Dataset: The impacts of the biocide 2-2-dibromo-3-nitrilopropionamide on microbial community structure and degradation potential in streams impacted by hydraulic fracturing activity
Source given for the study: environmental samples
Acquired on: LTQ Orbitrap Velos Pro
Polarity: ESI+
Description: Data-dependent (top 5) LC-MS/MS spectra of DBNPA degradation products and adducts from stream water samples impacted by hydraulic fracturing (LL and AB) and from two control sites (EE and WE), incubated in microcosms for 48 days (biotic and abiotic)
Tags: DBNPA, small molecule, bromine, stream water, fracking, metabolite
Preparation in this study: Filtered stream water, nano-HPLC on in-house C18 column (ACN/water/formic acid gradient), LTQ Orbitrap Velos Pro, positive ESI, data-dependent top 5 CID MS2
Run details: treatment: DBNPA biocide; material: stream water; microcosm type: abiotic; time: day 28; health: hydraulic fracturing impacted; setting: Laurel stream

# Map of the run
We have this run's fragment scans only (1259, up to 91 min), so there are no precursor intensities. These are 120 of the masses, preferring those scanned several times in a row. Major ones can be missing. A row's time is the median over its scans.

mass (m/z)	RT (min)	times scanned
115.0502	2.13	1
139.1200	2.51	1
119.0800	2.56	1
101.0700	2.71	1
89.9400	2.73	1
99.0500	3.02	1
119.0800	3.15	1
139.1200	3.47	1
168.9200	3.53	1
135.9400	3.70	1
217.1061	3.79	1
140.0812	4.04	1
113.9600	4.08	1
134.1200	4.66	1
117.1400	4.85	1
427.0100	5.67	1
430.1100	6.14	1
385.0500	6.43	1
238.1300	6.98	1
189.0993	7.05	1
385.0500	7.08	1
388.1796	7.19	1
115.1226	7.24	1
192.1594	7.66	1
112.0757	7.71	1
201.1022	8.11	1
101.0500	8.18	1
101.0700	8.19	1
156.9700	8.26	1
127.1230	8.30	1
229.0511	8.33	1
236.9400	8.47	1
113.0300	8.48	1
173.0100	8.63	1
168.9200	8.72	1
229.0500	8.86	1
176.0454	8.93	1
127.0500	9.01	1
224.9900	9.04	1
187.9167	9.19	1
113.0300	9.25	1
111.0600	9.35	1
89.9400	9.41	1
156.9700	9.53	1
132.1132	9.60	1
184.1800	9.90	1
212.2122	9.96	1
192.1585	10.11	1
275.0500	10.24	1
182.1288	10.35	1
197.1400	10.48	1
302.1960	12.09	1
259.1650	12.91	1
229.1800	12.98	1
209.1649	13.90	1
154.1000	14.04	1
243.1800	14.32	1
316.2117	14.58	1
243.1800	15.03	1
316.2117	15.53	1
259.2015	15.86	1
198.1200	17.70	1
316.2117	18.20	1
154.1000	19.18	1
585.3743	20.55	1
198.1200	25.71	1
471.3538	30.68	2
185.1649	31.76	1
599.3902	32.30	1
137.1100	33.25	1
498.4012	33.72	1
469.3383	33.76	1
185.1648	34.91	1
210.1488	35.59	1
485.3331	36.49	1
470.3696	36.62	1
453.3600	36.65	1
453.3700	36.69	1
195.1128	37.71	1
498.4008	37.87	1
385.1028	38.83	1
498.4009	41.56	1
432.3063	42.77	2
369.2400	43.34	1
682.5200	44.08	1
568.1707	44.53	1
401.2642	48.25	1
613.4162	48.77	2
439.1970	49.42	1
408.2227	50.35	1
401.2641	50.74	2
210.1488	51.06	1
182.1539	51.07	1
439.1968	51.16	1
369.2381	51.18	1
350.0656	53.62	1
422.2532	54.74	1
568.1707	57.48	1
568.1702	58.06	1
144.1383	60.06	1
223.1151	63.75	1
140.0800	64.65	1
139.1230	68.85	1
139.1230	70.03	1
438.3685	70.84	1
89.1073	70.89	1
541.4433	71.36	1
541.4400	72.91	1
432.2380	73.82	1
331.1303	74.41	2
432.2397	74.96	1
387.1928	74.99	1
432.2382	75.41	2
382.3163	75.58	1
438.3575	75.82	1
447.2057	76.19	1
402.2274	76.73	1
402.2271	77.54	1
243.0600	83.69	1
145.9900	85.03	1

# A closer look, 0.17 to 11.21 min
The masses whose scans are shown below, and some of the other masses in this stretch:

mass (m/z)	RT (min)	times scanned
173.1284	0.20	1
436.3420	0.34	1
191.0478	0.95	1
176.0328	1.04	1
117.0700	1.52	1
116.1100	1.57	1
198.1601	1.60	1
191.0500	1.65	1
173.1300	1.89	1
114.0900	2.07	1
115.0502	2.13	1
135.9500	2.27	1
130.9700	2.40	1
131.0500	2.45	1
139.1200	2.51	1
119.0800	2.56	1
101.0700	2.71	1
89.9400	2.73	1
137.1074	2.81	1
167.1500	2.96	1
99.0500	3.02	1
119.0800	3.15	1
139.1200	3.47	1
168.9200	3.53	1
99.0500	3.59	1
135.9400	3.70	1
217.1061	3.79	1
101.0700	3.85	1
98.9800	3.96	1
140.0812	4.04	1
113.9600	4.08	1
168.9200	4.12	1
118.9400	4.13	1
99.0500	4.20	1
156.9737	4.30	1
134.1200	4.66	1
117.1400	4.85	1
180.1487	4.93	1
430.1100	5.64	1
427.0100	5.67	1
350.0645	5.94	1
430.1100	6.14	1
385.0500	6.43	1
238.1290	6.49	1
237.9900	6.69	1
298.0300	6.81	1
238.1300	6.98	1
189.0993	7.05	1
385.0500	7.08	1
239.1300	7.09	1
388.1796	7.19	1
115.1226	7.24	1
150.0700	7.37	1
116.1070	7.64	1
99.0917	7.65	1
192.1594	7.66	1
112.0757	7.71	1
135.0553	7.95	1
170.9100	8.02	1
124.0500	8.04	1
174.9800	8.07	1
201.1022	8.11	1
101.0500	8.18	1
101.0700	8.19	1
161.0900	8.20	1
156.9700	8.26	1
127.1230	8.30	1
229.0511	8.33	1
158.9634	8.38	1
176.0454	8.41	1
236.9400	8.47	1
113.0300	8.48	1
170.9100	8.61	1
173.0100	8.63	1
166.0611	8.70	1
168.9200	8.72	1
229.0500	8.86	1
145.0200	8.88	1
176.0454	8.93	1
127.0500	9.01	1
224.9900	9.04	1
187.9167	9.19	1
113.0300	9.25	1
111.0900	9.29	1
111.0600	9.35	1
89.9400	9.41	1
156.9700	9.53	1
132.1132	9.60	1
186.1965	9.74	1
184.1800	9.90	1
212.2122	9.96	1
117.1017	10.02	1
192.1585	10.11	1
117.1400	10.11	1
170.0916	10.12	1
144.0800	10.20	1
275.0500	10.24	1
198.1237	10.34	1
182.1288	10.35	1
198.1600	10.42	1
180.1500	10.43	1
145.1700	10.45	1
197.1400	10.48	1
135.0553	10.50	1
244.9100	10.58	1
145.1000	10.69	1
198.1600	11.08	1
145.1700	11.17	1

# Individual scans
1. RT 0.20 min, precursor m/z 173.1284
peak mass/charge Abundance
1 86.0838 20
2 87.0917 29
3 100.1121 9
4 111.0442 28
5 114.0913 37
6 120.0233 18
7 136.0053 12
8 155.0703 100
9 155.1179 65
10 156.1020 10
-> Likely formula C8H16N2O2 ([M+H]+, ion C8H17N2O2+). Much of the strong signal is not assigned to this ion.

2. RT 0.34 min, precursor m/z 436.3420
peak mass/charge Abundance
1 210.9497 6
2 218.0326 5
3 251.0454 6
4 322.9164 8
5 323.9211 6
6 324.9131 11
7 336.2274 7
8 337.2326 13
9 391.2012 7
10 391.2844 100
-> Ion formula probably C26H46NO4+.
Fragment ions: 391.2844 C24H39O4+ loss of C2H7N

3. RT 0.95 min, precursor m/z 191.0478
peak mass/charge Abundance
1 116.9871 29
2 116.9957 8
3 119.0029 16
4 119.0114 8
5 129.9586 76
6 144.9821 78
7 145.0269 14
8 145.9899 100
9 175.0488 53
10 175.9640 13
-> Likely metal adduct ion.

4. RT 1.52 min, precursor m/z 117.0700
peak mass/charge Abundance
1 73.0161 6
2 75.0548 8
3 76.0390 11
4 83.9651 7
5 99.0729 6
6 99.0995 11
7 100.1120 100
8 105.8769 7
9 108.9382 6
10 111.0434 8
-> No formula scored well. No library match.

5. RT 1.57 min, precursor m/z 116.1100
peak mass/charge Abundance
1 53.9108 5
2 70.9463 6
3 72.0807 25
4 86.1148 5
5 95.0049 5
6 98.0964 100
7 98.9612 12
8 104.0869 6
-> No formula scored well. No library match.

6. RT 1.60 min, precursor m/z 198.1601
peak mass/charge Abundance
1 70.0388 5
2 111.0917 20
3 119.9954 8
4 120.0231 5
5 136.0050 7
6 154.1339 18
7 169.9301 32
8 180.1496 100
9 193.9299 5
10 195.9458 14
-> Ion formula probably C10H20N3O+. The call may need more than this one scan.
Fragment ions: 180.1496 C10H18N3+ loss of H2O; 154.1339 C8H16N3+ loss of C2H4O; 111.0917 C6H11N2+ loss of C4H9NO

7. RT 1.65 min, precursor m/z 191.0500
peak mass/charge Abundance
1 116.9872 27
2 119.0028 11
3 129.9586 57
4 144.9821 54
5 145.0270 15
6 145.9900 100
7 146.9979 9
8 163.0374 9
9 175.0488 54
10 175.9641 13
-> Reads as calcium adduct ion (CaC5H14N3Cl+).

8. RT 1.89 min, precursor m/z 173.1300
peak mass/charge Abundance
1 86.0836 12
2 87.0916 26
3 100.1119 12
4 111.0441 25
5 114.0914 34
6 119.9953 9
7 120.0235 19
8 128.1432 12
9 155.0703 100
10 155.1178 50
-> Fragments with one fitting formula: 100.1119 C6H14N+, 87.0916 C4H11N2+. No formula scored well. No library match.

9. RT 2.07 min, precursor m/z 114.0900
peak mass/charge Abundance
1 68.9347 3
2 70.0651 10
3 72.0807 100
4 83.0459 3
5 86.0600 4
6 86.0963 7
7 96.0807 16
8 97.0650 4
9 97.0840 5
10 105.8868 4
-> Mass differences fit H2O to 96.0807, C2H2O to 72.0807. Fragments with one fitting formula: 96.0807 C6H10N+, 86.0963 C5H12N+, 72.0807 C4H10N+, 70.0651 C4H8N+. No formula scored well. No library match.

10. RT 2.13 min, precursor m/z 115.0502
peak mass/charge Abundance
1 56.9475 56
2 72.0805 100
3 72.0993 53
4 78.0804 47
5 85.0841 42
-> Likely formula C4H6N2O2 ([M+H]+, ion C4H7N2O2+). Much of the strong signal is not assigned to this ion.

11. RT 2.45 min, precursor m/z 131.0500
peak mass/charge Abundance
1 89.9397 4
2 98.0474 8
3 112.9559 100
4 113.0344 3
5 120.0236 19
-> Ion formula probably C9H7O+. The call may need more than this one scan. Much of the strong signal is not assigned to this ion.

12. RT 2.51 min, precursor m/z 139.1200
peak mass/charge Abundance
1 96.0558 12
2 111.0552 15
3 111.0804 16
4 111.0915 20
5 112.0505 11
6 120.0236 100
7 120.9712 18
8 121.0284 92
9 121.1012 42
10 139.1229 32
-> Likely formula C8H14N2 ([M+H]+, ion C8H15N2+). Much of the strong signal is not assigned to this ion.

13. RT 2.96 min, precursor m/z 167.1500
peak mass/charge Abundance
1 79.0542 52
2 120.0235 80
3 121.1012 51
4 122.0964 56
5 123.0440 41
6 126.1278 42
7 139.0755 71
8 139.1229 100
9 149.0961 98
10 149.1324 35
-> No formula scored well. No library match.

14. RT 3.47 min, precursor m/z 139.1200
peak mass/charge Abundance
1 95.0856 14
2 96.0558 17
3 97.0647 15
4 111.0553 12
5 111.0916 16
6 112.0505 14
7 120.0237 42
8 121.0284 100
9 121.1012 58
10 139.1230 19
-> Likely formula C8H14N2 ([M+H]+, ion C8H15N2+). Much of the strong signal is not assigned to this ion.

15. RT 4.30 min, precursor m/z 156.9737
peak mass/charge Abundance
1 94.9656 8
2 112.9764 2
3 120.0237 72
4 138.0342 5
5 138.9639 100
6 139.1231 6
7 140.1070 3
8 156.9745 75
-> Mass differences fit H2O to 138.9639. No formula scored well. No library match.

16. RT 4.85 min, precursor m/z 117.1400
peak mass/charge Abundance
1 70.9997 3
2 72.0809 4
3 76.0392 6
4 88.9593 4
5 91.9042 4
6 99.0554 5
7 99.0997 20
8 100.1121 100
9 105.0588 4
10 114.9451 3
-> Likely formula C6H16N2 ([M+H]+, ion C6H17N2+). Class: Organonitrogen compounds.
Fragment ions: 100.1121 C6H14N+ loss of NH3; 72.0809 C4H10N+ loss of C2H7N

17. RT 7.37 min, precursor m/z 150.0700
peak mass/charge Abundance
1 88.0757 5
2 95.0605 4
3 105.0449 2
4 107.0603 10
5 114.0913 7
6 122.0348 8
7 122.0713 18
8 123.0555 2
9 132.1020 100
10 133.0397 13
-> Fragments with one fitting formula: 88.0757 C4H10NO+. No formula scored well. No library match.

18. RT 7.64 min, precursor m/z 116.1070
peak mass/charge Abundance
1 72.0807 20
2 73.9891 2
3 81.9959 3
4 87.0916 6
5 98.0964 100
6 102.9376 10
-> Composition C6H14NO+; not identified further. This scan alone may not settle the call.
Fragment ions: 98.0964 C6H12N+ loss of H2O; 72.0807 C4H10N+ loss of C2H4O

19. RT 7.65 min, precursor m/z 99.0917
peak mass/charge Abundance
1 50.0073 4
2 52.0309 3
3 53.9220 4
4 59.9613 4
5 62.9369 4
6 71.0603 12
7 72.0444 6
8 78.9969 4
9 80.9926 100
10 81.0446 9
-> Mass differences fit C2H4 to 71.0603. Fragments with one fitting formula: 71.0603 C3H7N2+. No formula scored well. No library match.

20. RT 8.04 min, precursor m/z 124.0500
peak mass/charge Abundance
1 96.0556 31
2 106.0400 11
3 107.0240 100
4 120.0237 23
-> Likely formula C5H5N3O ([M+H]+, ion C5H6N3O+).
Ranked candidates for C5H5N3O [M+H]+: Pyrazinamide, NC(=O)c1cnccn1: 0.20; 6-amino-2-iminopyridin-3-one, N=C1N=C(N)C=CC1=O: 0.16; 2-amino-5-methylidenepyrimidin-4-one, C=C1C=NC(N)=NC1=O: 0.03; not listed: 0.61
Fragment ions: 107.0240 C5H3N2O+ loss of NH3; 106.0400 C5H4N3+ loss of H2O; 96.0556 C4H6N3+ loss of CO

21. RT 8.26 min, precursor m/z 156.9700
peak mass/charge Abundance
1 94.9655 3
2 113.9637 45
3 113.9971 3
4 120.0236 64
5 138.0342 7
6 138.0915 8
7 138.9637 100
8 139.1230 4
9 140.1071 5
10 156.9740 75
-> Likely inorganic or metal-containing ion. This scan alone may not settle the call.

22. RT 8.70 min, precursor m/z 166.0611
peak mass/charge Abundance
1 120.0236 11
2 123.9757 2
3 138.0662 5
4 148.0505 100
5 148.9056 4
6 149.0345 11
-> Likely formula C7H7N3O2 ([M+H]+, ion C7H8N3O2+).
Fragment ions: 149.0345 C7H5N2O2+ loss of NH3; 148.0505 C7H6N3O+ loss of H2O; 138.0662 C6H8N3O+ loss of CO

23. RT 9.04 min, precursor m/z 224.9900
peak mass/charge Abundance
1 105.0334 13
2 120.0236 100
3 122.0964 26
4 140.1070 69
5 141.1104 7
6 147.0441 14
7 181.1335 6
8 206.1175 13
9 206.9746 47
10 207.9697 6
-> No formula scored well. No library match.

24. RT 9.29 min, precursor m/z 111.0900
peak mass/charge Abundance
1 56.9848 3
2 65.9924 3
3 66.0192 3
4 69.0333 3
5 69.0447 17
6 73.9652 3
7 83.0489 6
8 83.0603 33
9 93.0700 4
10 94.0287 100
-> Fragments with one fitting formula: 83.0603 C4H7N2+, 69.0447 C3H5N2+. No formula scored well. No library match.

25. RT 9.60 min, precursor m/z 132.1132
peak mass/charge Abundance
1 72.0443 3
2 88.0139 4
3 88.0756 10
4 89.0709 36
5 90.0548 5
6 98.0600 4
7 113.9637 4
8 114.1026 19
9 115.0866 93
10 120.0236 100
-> Likely formula C5H13N3O ([M+H]+, ion C5H14N3O+). Class: Carboxylic acids and derivatives.
Fragment ions: 115.0866 C5H11N2O+ loss of NH3; 114.1026 C5H12N3+ loss of H2O; 89.0709 C3H9N2O+ loss of C2H5N; 88.0756 C4H10NO+ loss of CH4N2

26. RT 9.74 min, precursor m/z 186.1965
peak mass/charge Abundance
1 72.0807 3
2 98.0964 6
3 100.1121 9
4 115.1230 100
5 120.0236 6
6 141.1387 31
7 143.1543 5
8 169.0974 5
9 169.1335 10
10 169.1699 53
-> Likely formula C10H23N3 ([M+H]+, ion C10H24N3+).
Fragment ions: 169.1699 C10H21N2+ loss of NH3; 143.1543 C8H19N2+ loss of C2H5N; 141.1387 C8H17N2+ loss of C2H7N; 115.1230 C6H15N2+ loss of C4H9N; 100.1121 C6H14N+ loss of C4H10N2; 98.0964 C6H12N+ loss of C4H12N2

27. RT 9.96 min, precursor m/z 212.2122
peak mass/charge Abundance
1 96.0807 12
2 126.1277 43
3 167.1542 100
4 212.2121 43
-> Likely formula C12H25N3 ([M+H]+, ion C12H26N3+).
Fragment ions: 212.2121 C12H26N3+ precursor; 167.1542 C10H19N2+ loss of C2H7N; 126.1277 C8H16N+ loss of C4H10N2; 96.0807 C6H10N+ loss of C6H16N2

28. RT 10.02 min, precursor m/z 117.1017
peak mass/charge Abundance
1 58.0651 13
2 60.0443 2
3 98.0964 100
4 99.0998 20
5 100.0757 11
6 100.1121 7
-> Likely formula C5H12N2O ([M+H]+, ion C5H13N2O+). Much of the strong signal is not assigned to this ion.

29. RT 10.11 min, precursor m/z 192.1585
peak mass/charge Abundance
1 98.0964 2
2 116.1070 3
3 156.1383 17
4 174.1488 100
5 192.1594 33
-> [M+H]+ of C9H21NO3; a weak lead is Triisopropanolamine, CC(O)CN(CC(C)O)CC(C)O or something close to it. Class: Organonitrogen compounds.
Ranked candidates for C9H21NO3 [M+H]+: Triisopropanolamine, CC(O)CN(CC(C)O)CC(C)O: 0.26; not listed: 0.74
Fragment ions: 192.1594 C9H22NO3+ precursor; 174.1488 C9H20NO2+ loss of H2O; 156.1383 C9H18NO+ loss of 2 H2O

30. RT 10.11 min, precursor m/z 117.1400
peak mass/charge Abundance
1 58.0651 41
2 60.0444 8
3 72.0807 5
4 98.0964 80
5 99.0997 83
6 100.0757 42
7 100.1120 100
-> Likely formula C6H16N2 ([M+H]+, ion C6H17N2+). Much of the strong signal is not assigned to this ion.

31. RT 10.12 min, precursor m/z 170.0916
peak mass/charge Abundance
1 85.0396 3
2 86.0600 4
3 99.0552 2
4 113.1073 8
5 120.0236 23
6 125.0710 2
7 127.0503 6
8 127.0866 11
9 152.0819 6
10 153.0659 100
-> Likely formula C7H11N3O2 ([M+H]+, ion C7H12N3O2+).
Fragment ions: 153.0659 C7H9N2O2+ loss of NH3; 152.0819 C7H10N3O+ loss of H2O; 127.0866 C6H11N2O+ loss of HNCO; 127.0503 C5H7N2O2+ loss of C2H5N; 86.0600 C4H8NO+ loss of C3H4N2O

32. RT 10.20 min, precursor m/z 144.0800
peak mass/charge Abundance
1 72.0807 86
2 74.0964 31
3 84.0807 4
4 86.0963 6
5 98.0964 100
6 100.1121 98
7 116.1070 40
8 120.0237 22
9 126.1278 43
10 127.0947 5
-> No formula scored well. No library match.

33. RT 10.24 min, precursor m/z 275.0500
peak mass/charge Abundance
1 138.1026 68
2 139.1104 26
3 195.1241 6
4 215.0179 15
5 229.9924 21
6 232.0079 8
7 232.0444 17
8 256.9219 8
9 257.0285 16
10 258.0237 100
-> Mass differences fit NH3 to 258.0237, HNCO to 232.0444, C2H7N to 229.9924. No formula scored well. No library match.

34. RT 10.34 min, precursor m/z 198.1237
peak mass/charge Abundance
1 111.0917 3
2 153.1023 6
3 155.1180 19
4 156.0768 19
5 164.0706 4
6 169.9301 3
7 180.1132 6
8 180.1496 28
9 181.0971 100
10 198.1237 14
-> Likely formula C9H15N3O2 ([M+H]+, ion C9H16N3O2+).
Fragment ions: 198.1237 C9H16N3O2+ precursor; 181.0971 C9H13N2O2+ loss of NH3; 180.1132 C9H14N3O+ loss of H2O; 156.0768 C6H10N3O2+ loss of C3H6; 155.1180 C8H15N2O+ loss of HNCO; 153.1023 C8H13N2O+ loss of CH3NO

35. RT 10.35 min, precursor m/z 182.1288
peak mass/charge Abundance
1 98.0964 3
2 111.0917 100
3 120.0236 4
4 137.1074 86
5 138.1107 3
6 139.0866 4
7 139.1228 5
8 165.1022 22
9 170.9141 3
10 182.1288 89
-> Likely formula C9H15N3O ([M+H]+, ion C9H16N3O+).
Fragment ions: 182.1288 C9H16N3O+ precursor; 165.1022 C9H13N2O+ loss of NH3; 139.1228 C8H15N2+ loss of HNCO; 137.1074 C8H13N2+ loss of CH3NO; 111.0917 C6H11N2+ loss of C3H5NO

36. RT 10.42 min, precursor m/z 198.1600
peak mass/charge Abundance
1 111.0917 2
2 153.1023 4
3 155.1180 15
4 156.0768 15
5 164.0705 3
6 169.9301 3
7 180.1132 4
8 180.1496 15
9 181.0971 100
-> Composition C10H20N3O+; not identified further. Much of the strong signal is not assigned to this ion.

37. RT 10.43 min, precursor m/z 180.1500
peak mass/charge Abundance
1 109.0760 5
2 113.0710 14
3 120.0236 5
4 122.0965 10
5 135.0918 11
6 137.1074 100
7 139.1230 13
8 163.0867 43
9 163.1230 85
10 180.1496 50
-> Likely formula C10H17N3 ([M+H]+, ion C10H18N3+).
Fragment ions: 180.1496 C10H18N3+ precursor; 163.1230 C10H15N2+ loss of NH3; 139.1230 C8H15N2+ loss of C2H3N; 137.1074 C8H13N2+ loss of C2H5N; 135.0918 C8H11N2+ loss of C2H7N; 122.0965 C8H12N+ loss of C2H6N2; 109.0760 C6H9N2+ loss of C4H9N

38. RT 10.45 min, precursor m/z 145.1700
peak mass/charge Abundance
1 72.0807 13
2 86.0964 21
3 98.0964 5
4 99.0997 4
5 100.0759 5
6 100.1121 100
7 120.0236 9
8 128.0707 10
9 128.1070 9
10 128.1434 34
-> Ion formula probably C8H21N2+. The call may need more than this one scan.
Fragment ions: 128.1434 C8H18N+ loss of NH3; 100.1121 C6H14N+ loss of C2H7N; 86.0964 C5H12N+ loss of C3H9N; 72.0807 C4H10N+ loss of C4H11N

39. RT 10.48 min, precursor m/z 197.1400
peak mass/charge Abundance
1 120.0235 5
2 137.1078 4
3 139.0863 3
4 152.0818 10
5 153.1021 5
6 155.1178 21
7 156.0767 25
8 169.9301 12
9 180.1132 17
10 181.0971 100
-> Mass differences fit NH3 to 180.1132, C2H7N to 152.0818. No formula scored well. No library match.

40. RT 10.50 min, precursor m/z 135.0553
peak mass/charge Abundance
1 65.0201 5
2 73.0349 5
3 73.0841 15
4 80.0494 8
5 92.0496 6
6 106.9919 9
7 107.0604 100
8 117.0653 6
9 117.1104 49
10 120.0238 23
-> Composition C7H7N2O+; not identified further.
Fragment ions: 107.0604 C6H7N2+ loss of CO; 92.0496 C6H6N+ loss of HNCO; 80.0494 C5H6N+ loss of C2HNO

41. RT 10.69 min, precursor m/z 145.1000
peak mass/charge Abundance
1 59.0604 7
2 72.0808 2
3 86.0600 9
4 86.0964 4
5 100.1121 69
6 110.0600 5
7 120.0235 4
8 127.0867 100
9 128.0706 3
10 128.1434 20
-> No formula scored well. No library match.

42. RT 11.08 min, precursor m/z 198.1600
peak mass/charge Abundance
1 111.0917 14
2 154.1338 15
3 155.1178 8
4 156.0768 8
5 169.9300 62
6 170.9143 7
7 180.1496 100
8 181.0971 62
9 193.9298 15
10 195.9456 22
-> Composition C10H20N3O+; not identified further. Much of the strong signal is not assigned to this ion.

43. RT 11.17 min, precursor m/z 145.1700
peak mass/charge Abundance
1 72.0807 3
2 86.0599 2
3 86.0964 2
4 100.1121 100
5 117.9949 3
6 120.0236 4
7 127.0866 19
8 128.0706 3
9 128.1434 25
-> Likely formula C8H20N2 ([M+H]+, ion C8H21N2+). Class: Organonitrogen compounds. This scan alone may not settle the call.
Fragment ions: 128.1434 C8H18N+ loss of NH3; 100.1121 C6H14N+ loss of C2H7N

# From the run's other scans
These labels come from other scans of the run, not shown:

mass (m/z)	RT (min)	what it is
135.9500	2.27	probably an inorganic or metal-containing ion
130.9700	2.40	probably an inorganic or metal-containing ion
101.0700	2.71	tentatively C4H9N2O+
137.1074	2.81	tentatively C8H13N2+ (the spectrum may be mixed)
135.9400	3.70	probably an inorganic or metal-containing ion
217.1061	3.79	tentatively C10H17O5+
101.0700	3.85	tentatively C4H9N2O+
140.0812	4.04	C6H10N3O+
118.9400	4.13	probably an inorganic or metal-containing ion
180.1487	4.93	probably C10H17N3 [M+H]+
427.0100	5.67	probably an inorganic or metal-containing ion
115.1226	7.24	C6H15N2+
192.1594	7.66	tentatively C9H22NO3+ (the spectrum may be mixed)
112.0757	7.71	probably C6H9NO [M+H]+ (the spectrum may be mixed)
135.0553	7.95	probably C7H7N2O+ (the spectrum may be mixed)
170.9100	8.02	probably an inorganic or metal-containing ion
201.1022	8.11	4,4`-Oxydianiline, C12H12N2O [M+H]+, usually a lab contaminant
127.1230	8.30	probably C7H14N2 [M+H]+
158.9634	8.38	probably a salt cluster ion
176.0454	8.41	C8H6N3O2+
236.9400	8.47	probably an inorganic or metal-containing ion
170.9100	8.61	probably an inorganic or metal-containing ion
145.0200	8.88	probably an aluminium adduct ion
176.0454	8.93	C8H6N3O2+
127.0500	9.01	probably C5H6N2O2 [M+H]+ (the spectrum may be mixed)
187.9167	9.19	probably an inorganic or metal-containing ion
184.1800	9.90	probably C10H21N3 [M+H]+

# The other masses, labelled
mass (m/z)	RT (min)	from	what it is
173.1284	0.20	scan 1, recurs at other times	probably C8H16N2O2 [M+H]+ (the spectrum may be mixed) (perhaps background, or a peak's tail)
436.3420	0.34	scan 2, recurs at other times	tentatively C26H46NO4+ (perhaps background, or a peak's tail)
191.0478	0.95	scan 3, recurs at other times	probably a metal adduct ion (perhaps background, or a peak's tail)
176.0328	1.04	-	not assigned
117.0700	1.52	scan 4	not assigned
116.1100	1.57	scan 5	not assigned
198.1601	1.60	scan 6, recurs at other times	tentatively C10H20N3O+ (perhaps background, or a peak's tail)
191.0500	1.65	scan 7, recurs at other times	probably a calcium adduct ion (perhaps background, or a peak's tail)
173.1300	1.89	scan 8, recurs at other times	not assigned (perhaps background, or a peak's tail)
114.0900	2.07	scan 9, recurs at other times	not assigned (perhaps background, or a peak's tail)
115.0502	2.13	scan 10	probably C4H6N2O2 [M+H]+ (the spectrum may be mixed)
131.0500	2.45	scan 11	tentatively C9H7O+ (the spectrum may be mixed)
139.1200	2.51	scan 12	probably C8H14N2 [M+H]+ (the spectrum may be mixed)
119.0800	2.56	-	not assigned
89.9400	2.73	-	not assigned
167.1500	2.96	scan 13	not assigned
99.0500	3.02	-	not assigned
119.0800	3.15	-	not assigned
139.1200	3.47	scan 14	probably C8H14N2 [M+H]+ (the spectrum may be mixed)
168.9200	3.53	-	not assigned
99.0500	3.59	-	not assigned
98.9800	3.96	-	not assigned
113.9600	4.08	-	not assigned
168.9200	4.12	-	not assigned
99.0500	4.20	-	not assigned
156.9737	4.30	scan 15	not assigned
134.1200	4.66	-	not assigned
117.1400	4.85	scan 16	probably C6H16N2 [M+H]+
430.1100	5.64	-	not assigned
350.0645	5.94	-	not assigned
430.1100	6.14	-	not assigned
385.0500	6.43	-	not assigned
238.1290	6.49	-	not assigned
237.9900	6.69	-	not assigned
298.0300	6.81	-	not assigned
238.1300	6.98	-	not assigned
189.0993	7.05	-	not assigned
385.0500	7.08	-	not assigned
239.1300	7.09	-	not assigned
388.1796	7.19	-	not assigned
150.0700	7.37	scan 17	not assigned
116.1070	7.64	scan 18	probably C6H14NO+
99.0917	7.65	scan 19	not assigned
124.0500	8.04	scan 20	probably C5H5N3O [M+H]+
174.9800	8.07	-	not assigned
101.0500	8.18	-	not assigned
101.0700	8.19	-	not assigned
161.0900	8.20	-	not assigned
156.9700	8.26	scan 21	probably an inorganic or metal-containing ion
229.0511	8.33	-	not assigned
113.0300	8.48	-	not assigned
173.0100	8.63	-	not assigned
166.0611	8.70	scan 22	probably C7H7N3O2 [M+H]+
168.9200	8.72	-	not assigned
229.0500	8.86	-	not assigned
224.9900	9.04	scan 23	not assigned
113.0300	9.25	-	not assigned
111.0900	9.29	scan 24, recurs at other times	not assigned (perhaps background, or a peak's tail)
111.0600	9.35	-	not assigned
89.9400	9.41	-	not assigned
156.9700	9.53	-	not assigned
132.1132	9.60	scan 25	probably C5H13N3O [M+H]+
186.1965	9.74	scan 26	probably C10H23N3 [M+H]+
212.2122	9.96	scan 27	probably C12H25N3 [M+H]+
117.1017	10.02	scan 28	probably C5H12N2O [M+H]+ (the spectrum may be mixed)
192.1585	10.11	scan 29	tentatively Triisopropanolamine or an isomer, C9H21NO3 [M+H]+, usually a lab contaminant
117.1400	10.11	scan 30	probably C6H16N2 [M+H]+ (the spectrum may be mixed)
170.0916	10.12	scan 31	probably C7H11N3O2 [M+H]+
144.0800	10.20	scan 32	not assigned
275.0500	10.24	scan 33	not assigned
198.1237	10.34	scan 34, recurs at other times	probably C9H15N3O2 [M+H]+ (perhaps background, or a peak's tail)
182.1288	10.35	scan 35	probably C9H15N3O [M+H]+
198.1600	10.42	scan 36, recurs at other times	probably C10H20N3O+ (the spectrum may be mixed) (perhaps background, or a peak's tail)
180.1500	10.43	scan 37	probably C10H17N3 [M+H]+
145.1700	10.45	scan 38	tentatively C8H21N2+
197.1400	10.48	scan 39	not assigned
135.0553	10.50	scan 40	C7H7N2O+
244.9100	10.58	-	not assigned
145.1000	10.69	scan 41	not assigned
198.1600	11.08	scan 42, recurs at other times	probably C10H20N3O+ (the spectrum may be mixed) (perhaps background, or a peak's tail)
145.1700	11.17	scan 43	probably C8H20N2 [M+H]+